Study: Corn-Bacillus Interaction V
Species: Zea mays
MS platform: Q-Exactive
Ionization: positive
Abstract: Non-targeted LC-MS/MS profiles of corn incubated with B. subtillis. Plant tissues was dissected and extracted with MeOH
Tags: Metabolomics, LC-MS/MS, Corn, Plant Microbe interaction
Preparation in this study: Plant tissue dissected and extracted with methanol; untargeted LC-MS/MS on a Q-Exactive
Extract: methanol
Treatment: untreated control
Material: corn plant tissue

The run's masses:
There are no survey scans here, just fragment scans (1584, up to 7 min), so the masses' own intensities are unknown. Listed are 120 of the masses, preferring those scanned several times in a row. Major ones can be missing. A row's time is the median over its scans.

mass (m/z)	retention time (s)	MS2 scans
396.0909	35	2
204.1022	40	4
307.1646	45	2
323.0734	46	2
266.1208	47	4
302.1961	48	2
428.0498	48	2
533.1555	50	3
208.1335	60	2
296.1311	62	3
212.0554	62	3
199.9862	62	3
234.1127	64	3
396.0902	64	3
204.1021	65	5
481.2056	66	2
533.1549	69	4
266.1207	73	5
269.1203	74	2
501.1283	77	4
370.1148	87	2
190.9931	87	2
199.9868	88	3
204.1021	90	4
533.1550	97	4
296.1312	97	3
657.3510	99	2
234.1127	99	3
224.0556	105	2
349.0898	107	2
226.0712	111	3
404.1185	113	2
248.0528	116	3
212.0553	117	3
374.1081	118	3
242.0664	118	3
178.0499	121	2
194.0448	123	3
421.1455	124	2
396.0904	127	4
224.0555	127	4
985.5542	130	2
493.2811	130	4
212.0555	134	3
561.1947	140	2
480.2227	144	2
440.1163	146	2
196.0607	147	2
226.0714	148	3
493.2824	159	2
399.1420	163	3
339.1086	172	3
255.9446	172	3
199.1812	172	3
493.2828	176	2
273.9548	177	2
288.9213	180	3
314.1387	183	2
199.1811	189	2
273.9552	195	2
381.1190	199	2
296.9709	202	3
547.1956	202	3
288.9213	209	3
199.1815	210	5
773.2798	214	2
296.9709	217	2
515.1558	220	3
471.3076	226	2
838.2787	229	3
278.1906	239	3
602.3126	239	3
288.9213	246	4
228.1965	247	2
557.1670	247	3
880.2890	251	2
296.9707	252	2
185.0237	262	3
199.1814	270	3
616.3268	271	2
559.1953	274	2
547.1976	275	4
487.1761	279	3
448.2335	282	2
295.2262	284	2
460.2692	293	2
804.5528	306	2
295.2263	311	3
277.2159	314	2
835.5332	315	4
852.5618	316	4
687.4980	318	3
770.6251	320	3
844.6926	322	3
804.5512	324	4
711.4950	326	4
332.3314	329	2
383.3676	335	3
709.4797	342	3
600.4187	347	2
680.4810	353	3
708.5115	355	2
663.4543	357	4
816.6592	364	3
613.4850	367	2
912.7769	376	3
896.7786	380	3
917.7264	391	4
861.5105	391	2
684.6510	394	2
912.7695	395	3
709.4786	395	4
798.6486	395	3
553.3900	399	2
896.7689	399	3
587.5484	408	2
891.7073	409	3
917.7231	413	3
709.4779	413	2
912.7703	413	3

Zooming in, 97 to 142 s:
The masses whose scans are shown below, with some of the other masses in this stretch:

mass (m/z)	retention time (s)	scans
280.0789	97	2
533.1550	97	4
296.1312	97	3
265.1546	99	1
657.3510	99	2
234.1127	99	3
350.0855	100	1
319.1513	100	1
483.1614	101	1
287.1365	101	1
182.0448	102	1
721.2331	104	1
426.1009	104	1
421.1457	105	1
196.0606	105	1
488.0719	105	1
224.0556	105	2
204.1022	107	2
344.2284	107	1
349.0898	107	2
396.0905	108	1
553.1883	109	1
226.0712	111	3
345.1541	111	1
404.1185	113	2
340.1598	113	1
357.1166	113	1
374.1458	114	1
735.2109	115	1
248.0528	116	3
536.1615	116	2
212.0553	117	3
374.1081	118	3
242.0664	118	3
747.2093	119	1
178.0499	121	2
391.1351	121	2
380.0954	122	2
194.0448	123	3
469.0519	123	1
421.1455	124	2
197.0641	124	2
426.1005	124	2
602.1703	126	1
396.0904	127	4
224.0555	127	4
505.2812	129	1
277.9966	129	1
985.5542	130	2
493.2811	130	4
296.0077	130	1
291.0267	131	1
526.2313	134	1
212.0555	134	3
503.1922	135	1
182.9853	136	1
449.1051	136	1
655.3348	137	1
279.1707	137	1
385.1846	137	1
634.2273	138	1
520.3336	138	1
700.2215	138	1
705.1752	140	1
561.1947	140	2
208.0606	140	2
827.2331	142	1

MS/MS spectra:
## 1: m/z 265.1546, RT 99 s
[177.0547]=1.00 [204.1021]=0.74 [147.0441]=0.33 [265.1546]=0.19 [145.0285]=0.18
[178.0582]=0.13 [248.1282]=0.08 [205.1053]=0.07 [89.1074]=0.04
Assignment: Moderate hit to Feruloylputrescine, c1cc(O)c(OC)cc1C=CC(=O)NCCCCN; C14H20N2O3 as [M+H]+. The formula is firmer than the structure.
Annotated peaks: 89.1074 C4H13N2+; 145.0285 C9H5O2+; 147.0441 C9H7O2+; 177.0547 C10H9O3+; 248.1282 C14H18NO3+; 265.1546 C14H21N2O3+ precursor

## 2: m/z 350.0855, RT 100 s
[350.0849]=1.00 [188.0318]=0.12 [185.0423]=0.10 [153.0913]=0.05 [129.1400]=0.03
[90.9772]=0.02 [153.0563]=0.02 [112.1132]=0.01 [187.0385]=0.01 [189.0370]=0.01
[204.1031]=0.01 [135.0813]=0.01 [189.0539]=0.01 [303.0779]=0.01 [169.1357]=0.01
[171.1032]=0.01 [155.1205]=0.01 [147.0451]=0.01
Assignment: Tentative composition C14H17NNaO8+. Estimated probability 0.51.
Annotated peaks: 135.0813 C9H11O+; 147.0451 C9H7O2+; 153.0913 C9H13O2+; 185.0423 C6H10NaO5+; 187.0385 C11H7O3+; 188.0318 C8H7NNaO3+; 189.0539 C11H9O3+; 350.0849 C14H17NNaO8+ precursor

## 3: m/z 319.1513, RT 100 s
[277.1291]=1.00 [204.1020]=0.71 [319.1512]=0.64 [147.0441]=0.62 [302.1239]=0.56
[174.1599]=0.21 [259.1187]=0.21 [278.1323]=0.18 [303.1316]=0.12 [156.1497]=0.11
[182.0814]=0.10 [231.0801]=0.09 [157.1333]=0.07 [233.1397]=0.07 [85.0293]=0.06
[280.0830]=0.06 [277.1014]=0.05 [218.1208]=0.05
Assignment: Tentative formulas, best first: C14H19N6O3+ 0.69. The first would be C14H18N6O3 as [M+H]+. If C14H19N6O3+: fragment formulas: 302.1239 C14H16N5O3+, 277.1291 C13H17N4O3+, 259.1187 C13H15N4O2+, 233.1397 C12H17N4O+, 182.0814 C9H12NO3+, 147.0441 C9H7O2+, 85.0293 C4H5O2+. Neutral losses: NH3 to 302.1239.

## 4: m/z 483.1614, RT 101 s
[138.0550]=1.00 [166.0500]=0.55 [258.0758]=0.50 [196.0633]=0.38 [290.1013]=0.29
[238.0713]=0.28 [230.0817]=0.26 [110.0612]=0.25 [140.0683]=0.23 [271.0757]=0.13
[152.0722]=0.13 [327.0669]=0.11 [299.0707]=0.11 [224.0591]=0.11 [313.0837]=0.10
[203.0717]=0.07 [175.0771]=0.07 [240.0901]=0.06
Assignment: Tentative composition C21H27N2O11+. Estimated probability 0.62.
Annotated peaks: 138.0550 C7H8NO2+; 166.0500 C8H8NO3+; 196.0633 C12H8N2O+•; 224.0591 C13H8N2O2+•; 230.0817 C13H12NO3+; 238.0713 C11H12NO5+; 258.0758 C14H12NO4+; 271.0757 C19H11O2+; 290.1013 C15H16NO5+; 327.0669 C9H15N2O11+

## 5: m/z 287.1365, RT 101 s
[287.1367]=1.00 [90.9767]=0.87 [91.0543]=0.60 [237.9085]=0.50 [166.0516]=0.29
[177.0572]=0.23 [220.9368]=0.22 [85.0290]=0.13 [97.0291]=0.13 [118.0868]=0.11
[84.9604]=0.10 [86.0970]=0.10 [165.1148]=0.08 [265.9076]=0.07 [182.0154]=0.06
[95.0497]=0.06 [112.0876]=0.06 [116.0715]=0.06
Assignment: Comes out with scan 1, and together they fit one molecule, C14H20N2O3, as [M+H]+ there and [M+Na]+ here. That would make the ion C14H20N2NaO3+.

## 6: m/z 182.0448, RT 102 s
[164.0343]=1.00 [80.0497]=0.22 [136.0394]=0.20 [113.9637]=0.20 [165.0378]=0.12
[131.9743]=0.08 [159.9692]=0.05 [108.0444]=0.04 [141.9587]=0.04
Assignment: Likely DIBOA, O=C1C(O)Oc2ccccc2N1O or a close isomer (C8H7NO4, [M+H]+). Estimated probability 0.74.
Ranked candidates for C8H7NO4 [M+H]+: DIBOA, O=C1C(O)Oc2ccccc2N1O, p=0.37; O=C1Nc2ccc(O)cc2OC1O, p=0.04; other, p=0.59
Annotated peaks: 80.0497 C5H6N+; 108.0444 C6H6NO+; 136.0394 C7H6NO2+; 164.0343 C8H6NO3+

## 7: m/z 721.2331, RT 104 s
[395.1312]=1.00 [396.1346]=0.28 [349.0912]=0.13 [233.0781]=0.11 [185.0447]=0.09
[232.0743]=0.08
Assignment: Likely formula C32H42O17 ([M+Na]+, ion C32H42NaO17+). Estimated probability 0.84.
Annotated peaks: 185.0447 C8H9O5+; 233.0781 C11H14NaO4+; 349.0912 C17H17O8+; 395.1312 C17H24NaO9+

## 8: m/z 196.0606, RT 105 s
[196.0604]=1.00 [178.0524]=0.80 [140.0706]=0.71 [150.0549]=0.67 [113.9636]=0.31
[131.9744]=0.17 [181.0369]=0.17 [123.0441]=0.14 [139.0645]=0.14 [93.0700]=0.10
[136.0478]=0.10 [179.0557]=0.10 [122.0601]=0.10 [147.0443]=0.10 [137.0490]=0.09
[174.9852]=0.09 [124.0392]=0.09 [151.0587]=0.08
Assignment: Likely formula C9H9NO4 ([M+H]+, ion C9H10NO4+).

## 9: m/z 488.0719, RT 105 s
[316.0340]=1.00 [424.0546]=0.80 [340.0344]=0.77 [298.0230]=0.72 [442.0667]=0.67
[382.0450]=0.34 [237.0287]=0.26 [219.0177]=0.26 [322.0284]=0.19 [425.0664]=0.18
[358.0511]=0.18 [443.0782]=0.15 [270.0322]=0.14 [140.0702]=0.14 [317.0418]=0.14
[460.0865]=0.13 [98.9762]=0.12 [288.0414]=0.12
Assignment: Neutral losses: CH2O2 to 442.0667, CH2O2 + H2O to 424.0546.

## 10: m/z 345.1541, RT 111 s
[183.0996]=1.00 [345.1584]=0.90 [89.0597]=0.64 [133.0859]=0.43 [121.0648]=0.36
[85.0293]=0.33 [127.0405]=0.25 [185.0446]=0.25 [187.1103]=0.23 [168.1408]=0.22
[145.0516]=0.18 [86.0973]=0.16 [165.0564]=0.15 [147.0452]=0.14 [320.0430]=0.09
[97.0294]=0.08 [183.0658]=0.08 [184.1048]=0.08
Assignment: Small ions: 133.0859 C6H13O3+, 121.0648 C8H9O+, 89.0597 C4H9O2+. Commonly read as 133.0859 (polyethylene glycol unit), 89.0597 (polyethylene glycol unit), though other structures fit.

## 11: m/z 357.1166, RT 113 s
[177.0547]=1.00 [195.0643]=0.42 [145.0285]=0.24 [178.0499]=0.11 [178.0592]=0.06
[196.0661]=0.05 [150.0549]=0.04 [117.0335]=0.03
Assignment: Likely formula C16H20O9 ([M+H]+, ion C16H21O9+). Estimated probability 0.96. Class: Cinnamic acids and derivatives.
Ranked candidates for C16H20O9 [M+H]+: Feruloyl Hexoside, COc1cc(C=CC(=O)OC2OC(CO)C(O)C(O)C2O)ccc1O, p=0.20; HY-N2723, COc1cc(C=CC(=O)OCC2OC(O)C(O)C(O)C2O)ccc1O, p=0.08; other, p=0.72
Annotated peaks: 145.0285 C9H5O2+; 177.0547 C10H9O3+

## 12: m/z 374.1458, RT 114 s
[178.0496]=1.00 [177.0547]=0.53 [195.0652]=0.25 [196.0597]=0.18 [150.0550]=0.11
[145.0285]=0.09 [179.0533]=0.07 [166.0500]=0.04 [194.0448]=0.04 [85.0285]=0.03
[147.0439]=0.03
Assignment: Ion formula C16H24NO9+; adduct and structure open. Estimated probability 0.99.
Annotated peaks: 145.0285 C9H5O2+; 150.0550 C8H8NO2+; 166.0500 C8H8NO3+; 177.0547 C10H9O3+; 178.0496 C9H8NO3+; 195.0652 C10H11O4+; 196.0597 C9H10NO4+

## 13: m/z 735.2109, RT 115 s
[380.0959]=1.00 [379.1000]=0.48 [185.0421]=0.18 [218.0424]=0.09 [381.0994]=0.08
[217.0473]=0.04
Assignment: Ion formula C32H40NaO18+; adduct and structure open. Estimated probability 0.93.
Ranked candidates for C16H20O9 [2M+Na]+: Feruloyl Hexoside, COc1cc(C=CC(=O)OC2OC(CO)C(O)C(O)C2O)ccc1O, p=0.25; COc1cc(C=CC(=O)O)ccc1OC1OC(CO)C(O)C(O)C1O, p=0.06; COc1ccc(C=CC(=O)O)c(OC2OC(CO)C(O)C(O)C2O)c1, p=0.05; other, p=0.64
Annotated peaks: 185.0421 C6H10NaO5+; 379.1000 C16H20NaO9+; 380.0959 C14H20O12+•

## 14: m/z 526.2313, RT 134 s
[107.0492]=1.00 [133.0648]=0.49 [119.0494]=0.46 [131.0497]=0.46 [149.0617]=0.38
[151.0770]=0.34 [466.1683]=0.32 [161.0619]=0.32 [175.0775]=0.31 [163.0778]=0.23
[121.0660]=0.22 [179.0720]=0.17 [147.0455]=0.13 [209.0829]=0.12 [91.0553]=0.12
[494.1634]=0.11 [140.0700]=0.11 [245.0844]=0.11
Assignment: Tentative composition C29H33N3NaO5+. Another ion of the same compound would help confirm this. Estimated probability 0.78.
Annotated peaks: 91.0553 C7H7+; 107.0492 C7H7O+; 119.0494 C8H7O+; 131.0497 C9H7O+; 133.0648 C9H9O+; 140.0700 C7H10NO2+; 209.0829 C14H11NO+•; 245.0844 C17H11NO+•

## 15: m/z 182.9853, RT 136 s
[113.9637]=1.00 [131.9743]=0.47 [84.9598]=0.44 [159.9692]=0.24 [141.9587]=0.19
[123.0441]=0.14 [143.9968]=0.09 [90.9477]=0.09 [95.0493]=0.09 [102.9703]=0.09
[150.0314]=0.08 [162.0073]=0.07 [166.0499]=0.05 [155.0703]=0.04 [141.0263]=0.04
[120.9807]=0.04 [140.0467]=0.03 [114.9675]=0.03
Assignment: Reads as inorganic or metal-containing ion. Estimated probability 0.80.

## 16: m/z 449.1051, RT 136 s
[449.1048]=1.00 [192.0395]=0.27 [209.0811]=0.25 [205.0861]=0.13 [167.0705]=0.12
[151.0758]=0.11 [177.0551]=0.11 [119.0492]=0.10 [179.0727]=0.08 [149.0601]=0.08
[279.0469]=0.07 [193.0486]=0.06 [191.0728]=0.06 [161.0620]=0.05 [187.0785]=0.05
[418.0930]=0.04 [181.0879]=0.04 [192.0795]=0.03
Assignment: Small ions: 151.0758 C9H11O2+.

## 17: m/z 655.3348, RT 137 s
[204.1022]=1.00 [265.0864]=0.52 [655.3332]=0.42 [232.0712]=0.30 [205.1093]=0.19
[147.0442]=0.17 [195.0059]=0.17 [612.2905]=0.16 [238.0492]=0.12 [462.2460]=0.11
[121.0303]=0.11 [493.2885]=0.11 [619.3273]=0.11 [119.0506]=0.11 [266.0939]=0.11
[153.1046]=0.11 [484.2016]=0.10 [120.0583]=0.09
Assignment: Tentative composition C33H51O13+. This spectrum alone may not be enough to confirm it.

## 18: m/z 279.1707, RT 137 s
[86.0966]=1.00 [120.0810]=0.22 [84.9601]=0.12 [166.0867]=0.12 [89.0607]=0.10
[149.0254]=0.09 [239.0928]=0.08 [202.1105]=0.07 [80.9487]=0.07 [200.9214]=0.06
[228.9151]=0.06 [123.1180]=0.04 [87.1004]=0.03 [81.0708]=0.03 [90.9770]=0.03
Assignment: Tentatively H-Leu-Phe-OH, CC(C)CC(N)C(=O)NC(Cc1ccccc1)C(=O)O or a related isomer (C15H22N2O3, [M+H]+). Estimated probability 0.54. Class: Carboxylic acids and derivatives. A better scan would help confirm this.
Ranked candidates for C15H22N2O3 [M+H]+: H-Leu-Phe-OH, CC(C)CC(N)C(=O)NC(Cc1ccccc1)C(=O)O, p=0.29; H-Ile-Phe, CCC(C)C(N)C(=O)NC(Cc1ccccc1)C(=O)O, p=0.04; other, p=0.67
Annotated peaks: 86.0966 C5H12N+; 120.0810 C8H10N+; 166.0867 C9H12NO2+

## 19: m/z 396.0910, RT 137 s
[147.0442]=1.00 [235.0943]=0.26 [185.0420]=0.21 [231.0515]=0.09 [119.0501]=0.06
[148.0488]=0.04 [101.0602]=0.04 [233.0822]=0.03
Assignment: Tentatively DIMBOA + O-Hex, COc1ccc2c(c1)OC(OC1OC(CO)C(O)C(O)C1O)C(=O)N2O or a related isomer (C15H19NO10, [M+Na]+). A better scan would help confirm this. Estimated probability 0.62.
Annotated peaks: 119.0501 C8H7O+; 147.0442 C9H7O2+; 185.0420 C6H10NaO5+; 235.0943 C11H16NaO4+

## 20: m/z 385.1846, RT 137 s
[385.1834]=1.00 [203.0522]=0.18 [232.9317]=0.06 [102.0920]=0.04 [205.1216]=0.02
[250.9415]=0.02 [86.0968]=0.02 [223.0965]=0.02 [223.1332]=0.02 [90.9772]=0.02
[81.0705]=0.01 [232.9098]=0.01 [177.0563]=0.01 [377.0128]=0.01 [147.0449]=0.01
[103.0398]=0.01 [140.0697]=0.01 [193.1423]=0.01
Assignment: Neutral losses: C6H12O6 to 205.1216. Small ions: 102.0920 C5H12NO+, 86.0968 C5H12N+, 81.0705 C6H9+.

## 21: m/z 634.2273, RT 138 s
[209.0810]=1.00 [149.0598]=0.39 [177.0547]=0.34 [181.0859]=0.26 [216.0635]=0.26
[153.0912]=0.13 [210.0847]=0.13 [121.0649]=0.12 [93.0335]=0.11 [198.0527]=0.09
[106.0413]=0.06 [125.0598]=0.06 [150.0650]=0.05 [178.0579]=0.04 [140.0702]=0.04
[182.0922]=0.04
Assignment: Small ions: 125.0598 C7H9O2+, 121.0649 C8H9O+, 93.0335 C6H5O+.

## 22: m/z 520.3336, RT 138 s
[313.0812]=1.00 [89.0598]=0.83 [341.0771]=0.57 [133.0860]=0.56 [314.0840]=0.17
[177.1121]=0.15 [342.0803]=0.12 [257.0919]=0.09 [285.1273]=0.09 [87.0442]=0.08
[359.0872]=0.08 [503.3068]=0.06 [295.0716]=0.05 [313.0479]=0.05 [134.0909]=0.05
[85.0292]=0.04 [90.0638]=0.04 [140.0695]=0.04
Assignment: Ion formula C22H50NO12+; adduct and structure open. A better scan would help confirm this. Some main peaks are unassigned, so the spectrum may be mixed.

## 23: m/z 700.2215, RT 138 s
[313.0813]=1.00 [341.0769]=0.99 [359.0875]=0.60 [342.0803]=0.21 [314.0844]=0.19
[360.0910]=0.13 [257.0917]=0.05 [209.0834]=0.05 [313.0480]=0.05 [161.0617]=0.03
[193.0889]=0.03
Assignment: Tentative composition C29H38N3O17+. Estimated probability 0.57.
Annotated peaks: 257.0917 C14H13N2O3+; 313.0813 C16H13N2O5+; 341.0769 C17H13N2O6+; 359.0875 C17H15N2O7+

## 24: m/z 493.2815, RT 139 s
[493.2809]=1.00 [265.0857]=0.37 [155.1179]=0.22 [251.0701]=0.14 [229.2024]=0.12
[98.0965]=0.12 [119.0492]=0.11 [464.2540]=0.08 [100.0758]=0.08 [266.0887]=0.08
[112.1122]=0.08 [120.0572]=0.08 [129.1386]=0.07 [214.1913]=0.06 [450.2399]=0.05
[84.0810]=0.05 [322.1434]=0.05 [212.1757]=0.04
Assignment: Tentatively O=C1C2c3cc(ccc3OC2c2ccc(O)cc2)C2CC(O)=NCCCN1CCCCNCCCN2 or a related isomer (C28H36N4O4, [M+H]+). Estimated probability 0.51. Class: 2-arylbenzofuran flavonoids.
Ranked candidates for C28H36N4O4 [M+H]+: O=C1C2c3cc(ccc3OC2c2ccc(O)cc2)C2CC(O)=NCCCN1CCCCNCCCN2, p=0.35; O=C1CC2NCCCNCCCCN(CCCN1)C(=O)C=Cc1ccc(O)c(c1)Oc1ccc2cc1, p=0.12; O=C1CC2NCCCNCCCCN(CCCN1)C(=O)C1c3c(cccc32)OC1c1ccc(O)cc1, p=0.11; O=C1CC2NCCCCNCCCN(CCCN1)C(=O)C1c3cc2ccc3OC1c1ccc(O)cc1, p=0.06; other, p=0.36
Annotated peaks: 84.0810 C5H10N+; 98.0965 C6H12N+; 100.0758 C5H10NO+; 112.1122 C7H14N+; 119.0492 C8H7O+; 120.0572 C8H8O+•; 129.1386 C7H17N2+; 155.1179 C8H15N2O+; 212.1757 C11H22N3O+; 214.1913 C11H24N3O+; 229.2024 C11H25N4O+; 251.0701 C16H11O3+; 265.0857 C17H13O3+; 322.1434 C20H20NO3+; 450.2399 C26H32N3O4+; 464.2540 C27H34N3O4+; 493.2809 C28H37N4O4+ precursor

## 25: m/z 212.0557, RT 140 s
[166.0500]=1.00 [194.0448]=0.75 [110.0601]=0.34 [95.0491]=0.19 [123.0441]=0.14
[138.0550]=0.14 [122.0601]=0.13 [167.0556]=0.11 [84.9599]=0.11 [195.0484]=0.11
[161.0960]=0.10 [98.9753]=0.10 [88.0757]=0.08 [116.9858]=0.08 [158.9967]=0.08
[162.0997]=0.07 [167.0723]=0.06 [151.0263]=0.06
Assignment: Tentatively DIMBOA, COc1ccc2c(c1)OC(O)C(=O)N2O (C9H9NO5, [M+H]+). Estimated probability 0.55.
Ranked candidates for C9H9NO5 [M+H]+: DIMBOA, COc1ccc2c(c1)OC(O)C(=O)N2O, p=0.55; N-hydroxy-N-(2-hydroxy-4-methoxyphenyl)-2-oxoacetamide, COc1ccc(N(O)C(=O)C=O)c(O)c1, p=0.04; other, p=0.41
Annotated peaks: 95.0491 C6H7O+; 110.0601 C6H8NO+; 122.0601 C7H8NO+; 123.0441 C7H7O2+; 138.0550 C7H8NO2+; 166.0500 C8H8NO3+; 194.0448 C9H8NO4+

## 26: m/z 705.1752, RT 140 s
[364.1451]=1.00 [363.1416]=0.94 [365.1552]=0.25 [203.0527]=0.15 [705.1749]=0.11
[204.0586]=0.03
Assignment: Tentative formulas, best first: C23H37N4O19S+ 0.75; C29H34N2NaO17+ 0.24. The first would be C23H36N4O19S as [M+H]+. If C23H37N4O19S+: assigned product ions: 365.1552 C14H25N2O9+, 364.1451 C11H26NO12+, 203.0527 C12H11OS+.

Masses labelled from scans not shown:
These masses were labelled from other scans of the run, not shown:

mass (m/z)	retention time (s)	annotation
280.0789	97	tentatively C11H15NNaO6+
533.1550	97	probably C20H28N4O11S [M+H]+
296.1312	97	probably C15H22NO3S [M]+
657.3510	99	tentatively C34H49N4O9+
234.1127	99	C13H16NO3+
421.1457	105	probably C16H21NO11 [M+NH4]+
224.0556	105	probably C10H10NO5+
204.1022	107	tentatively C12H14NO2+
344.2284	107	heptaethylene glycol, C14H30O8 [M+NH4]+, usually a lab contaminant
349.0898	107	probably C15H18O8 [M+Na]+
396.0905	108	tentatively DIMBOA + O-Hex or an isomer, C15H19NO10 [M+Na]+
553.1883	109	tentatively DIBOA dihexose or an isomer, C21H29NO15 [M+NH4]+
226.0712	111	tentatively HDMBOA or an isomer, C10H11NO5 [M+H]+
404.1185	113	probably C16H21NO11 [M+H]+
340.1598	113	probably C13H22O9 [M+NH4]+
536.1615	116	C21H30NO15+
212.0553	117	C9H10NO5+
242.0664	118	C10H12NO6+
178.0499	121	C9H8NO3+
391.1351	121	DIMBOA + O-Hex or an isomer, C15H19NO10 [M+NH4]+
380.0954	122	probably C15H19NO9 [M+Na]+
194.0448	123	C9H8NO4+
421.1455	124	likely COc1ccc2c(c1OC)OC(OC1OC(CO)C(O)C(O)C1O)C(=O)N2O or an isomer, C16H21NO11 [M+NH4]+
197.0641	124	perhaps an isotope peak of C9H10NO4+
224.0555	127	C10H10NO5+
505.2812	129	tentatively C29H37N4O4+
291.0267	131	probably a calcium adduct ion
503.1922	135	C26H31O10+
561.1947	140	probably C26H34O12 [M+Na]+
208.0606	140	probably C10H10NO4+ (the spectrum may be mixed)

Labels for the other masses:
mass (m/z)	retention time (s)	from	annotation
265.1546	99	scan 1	tentatively Feruloylputrescine or an isomer, C14H20N2O3 [M+H]+
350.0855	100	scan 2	tentatively C14H17NNaO8+
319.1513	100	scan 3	unlabelled
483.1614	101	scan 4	tentatively C21H27N2O11+
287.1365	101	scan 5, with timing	probably [M+Na]+ of the molecule that gives 265.1546 (tentatively Feruloylputrescine or an isomer)
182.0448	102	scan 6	likely DIBOA or an isomer, C8H7NO4 [M+H]+
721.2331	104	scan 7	probably C32H42O17 [M+Na]+
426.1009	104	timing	probably [M+Na]+ of the molecule that gives 421.1457 (C16H21NO11)
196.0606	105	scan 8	probably C9H9NO4 [M+H]+
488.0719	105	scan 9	unlabelled
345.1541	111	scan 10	unlabelled
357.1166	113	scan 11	probably C16H20O9 [M+H]+
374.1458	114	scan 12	C16H24NO9+
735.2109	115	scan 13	C32H40NaO18+
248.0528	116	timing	probably [M+Na]+ of the molecule that gives 226.0712 (tentatively HDMBOA or an isomer)
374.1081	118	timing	probably [M+H]+ of the molecule that gives 391.1351 (DIMBOA + O-Hex or an isomer)
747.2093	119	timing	probably [2M+H]+ of the molecule that gives 391.1351 (DIMBOA + O-Hex or an isomer)
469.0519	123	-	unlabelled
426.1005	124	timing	probably [M+Na]+ of the molecule that gives 421.1455 (C16H21NO11)
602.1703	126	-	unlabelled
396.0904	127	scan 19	tentatively DIMBOA + O-Hex or an isomer, C15H19NO10 [M+Na]+
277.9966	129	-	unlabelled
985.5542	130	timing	probably [2M+H]+ of the molecule that gives 493.2811 (C28H36N4O4)
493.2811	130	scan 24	tentatively O=C1C2c3cc(ccc3OC2c2ccc(O)cc2)C2CC(O)=NCCCN1CCCCNCCCN2 or an isomer, C28H36N4O4 [M+H]+
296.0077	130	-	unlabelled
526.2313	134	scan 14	tentatively C29H33N3NaO5+
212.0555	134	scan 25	tentatively DIMBOA, C9H9NO5 [M+H]+
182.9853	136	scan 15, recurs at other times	probably an inorganic or metal-containing ion (perhaps background, or a peak's tail)
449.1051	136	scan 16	unlabelled
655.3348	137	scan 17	tentatively C33H51O13+
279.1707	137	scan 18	tentatively H-Leu-Phe-OH or an isomer, C15H22N2O3 [M+H]+
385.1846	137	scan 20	unlabelled
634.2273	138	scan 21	unlabelled
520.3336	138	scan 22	probably C22H50NO12+ (the spectrum may be mixed)
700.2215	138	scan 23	tentatively C29H38N3O17+
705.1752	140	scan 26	unlabelled
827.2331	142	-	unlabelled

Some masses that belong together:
- At 99 s, 2 masses probably come from one molecule, tentatively Feruloylputrescine or an isomer (C14H20N2O3): 265.1546 [M+H]+ and 287.1365 [M+Na]+.
- At 105 s, 2 masses probably come from one molecule, C16H21NO11: 421.1457 [M+NH4]+ and 426.1009 [M+Na]+.
- At 111 s, 2 masses probably come from one molecule, tentatively HDMBOA or an isomer (C10H11NO5): 226.0712 [M+H]+ and 248.0528 [M+Na]+.
- At 121 s, 3 masses probably come from one molecule, DIMBOA + O-Hex or an isomer (C15H19NO10): 391.1351 [M+NH4]+, 374.1081 [M+H]+ and 747.2093 [2M+H]+.
- At 124 s, 2 masses probably come from one molecule, likely COc1ccc2c(c1OC)OC(OC1OC(CO)C(O)C(O)C1O)C(=O)N2O or an isomer (C16H21NO11): 421.1455 [M+NH4]+ and 426.1005 [M+Na]+.
- At 130 s, 2 masses probably come from one molecule, tentatively O=C1C2c3cc(ccc3OC2c2ccc(O)cc2)C2CC(O)=NCCCN1CCCCNCCCN2 or an isomer (C28H36N4O4): 493.2811 [M+H]+ and 985.5542 [2M+H]+.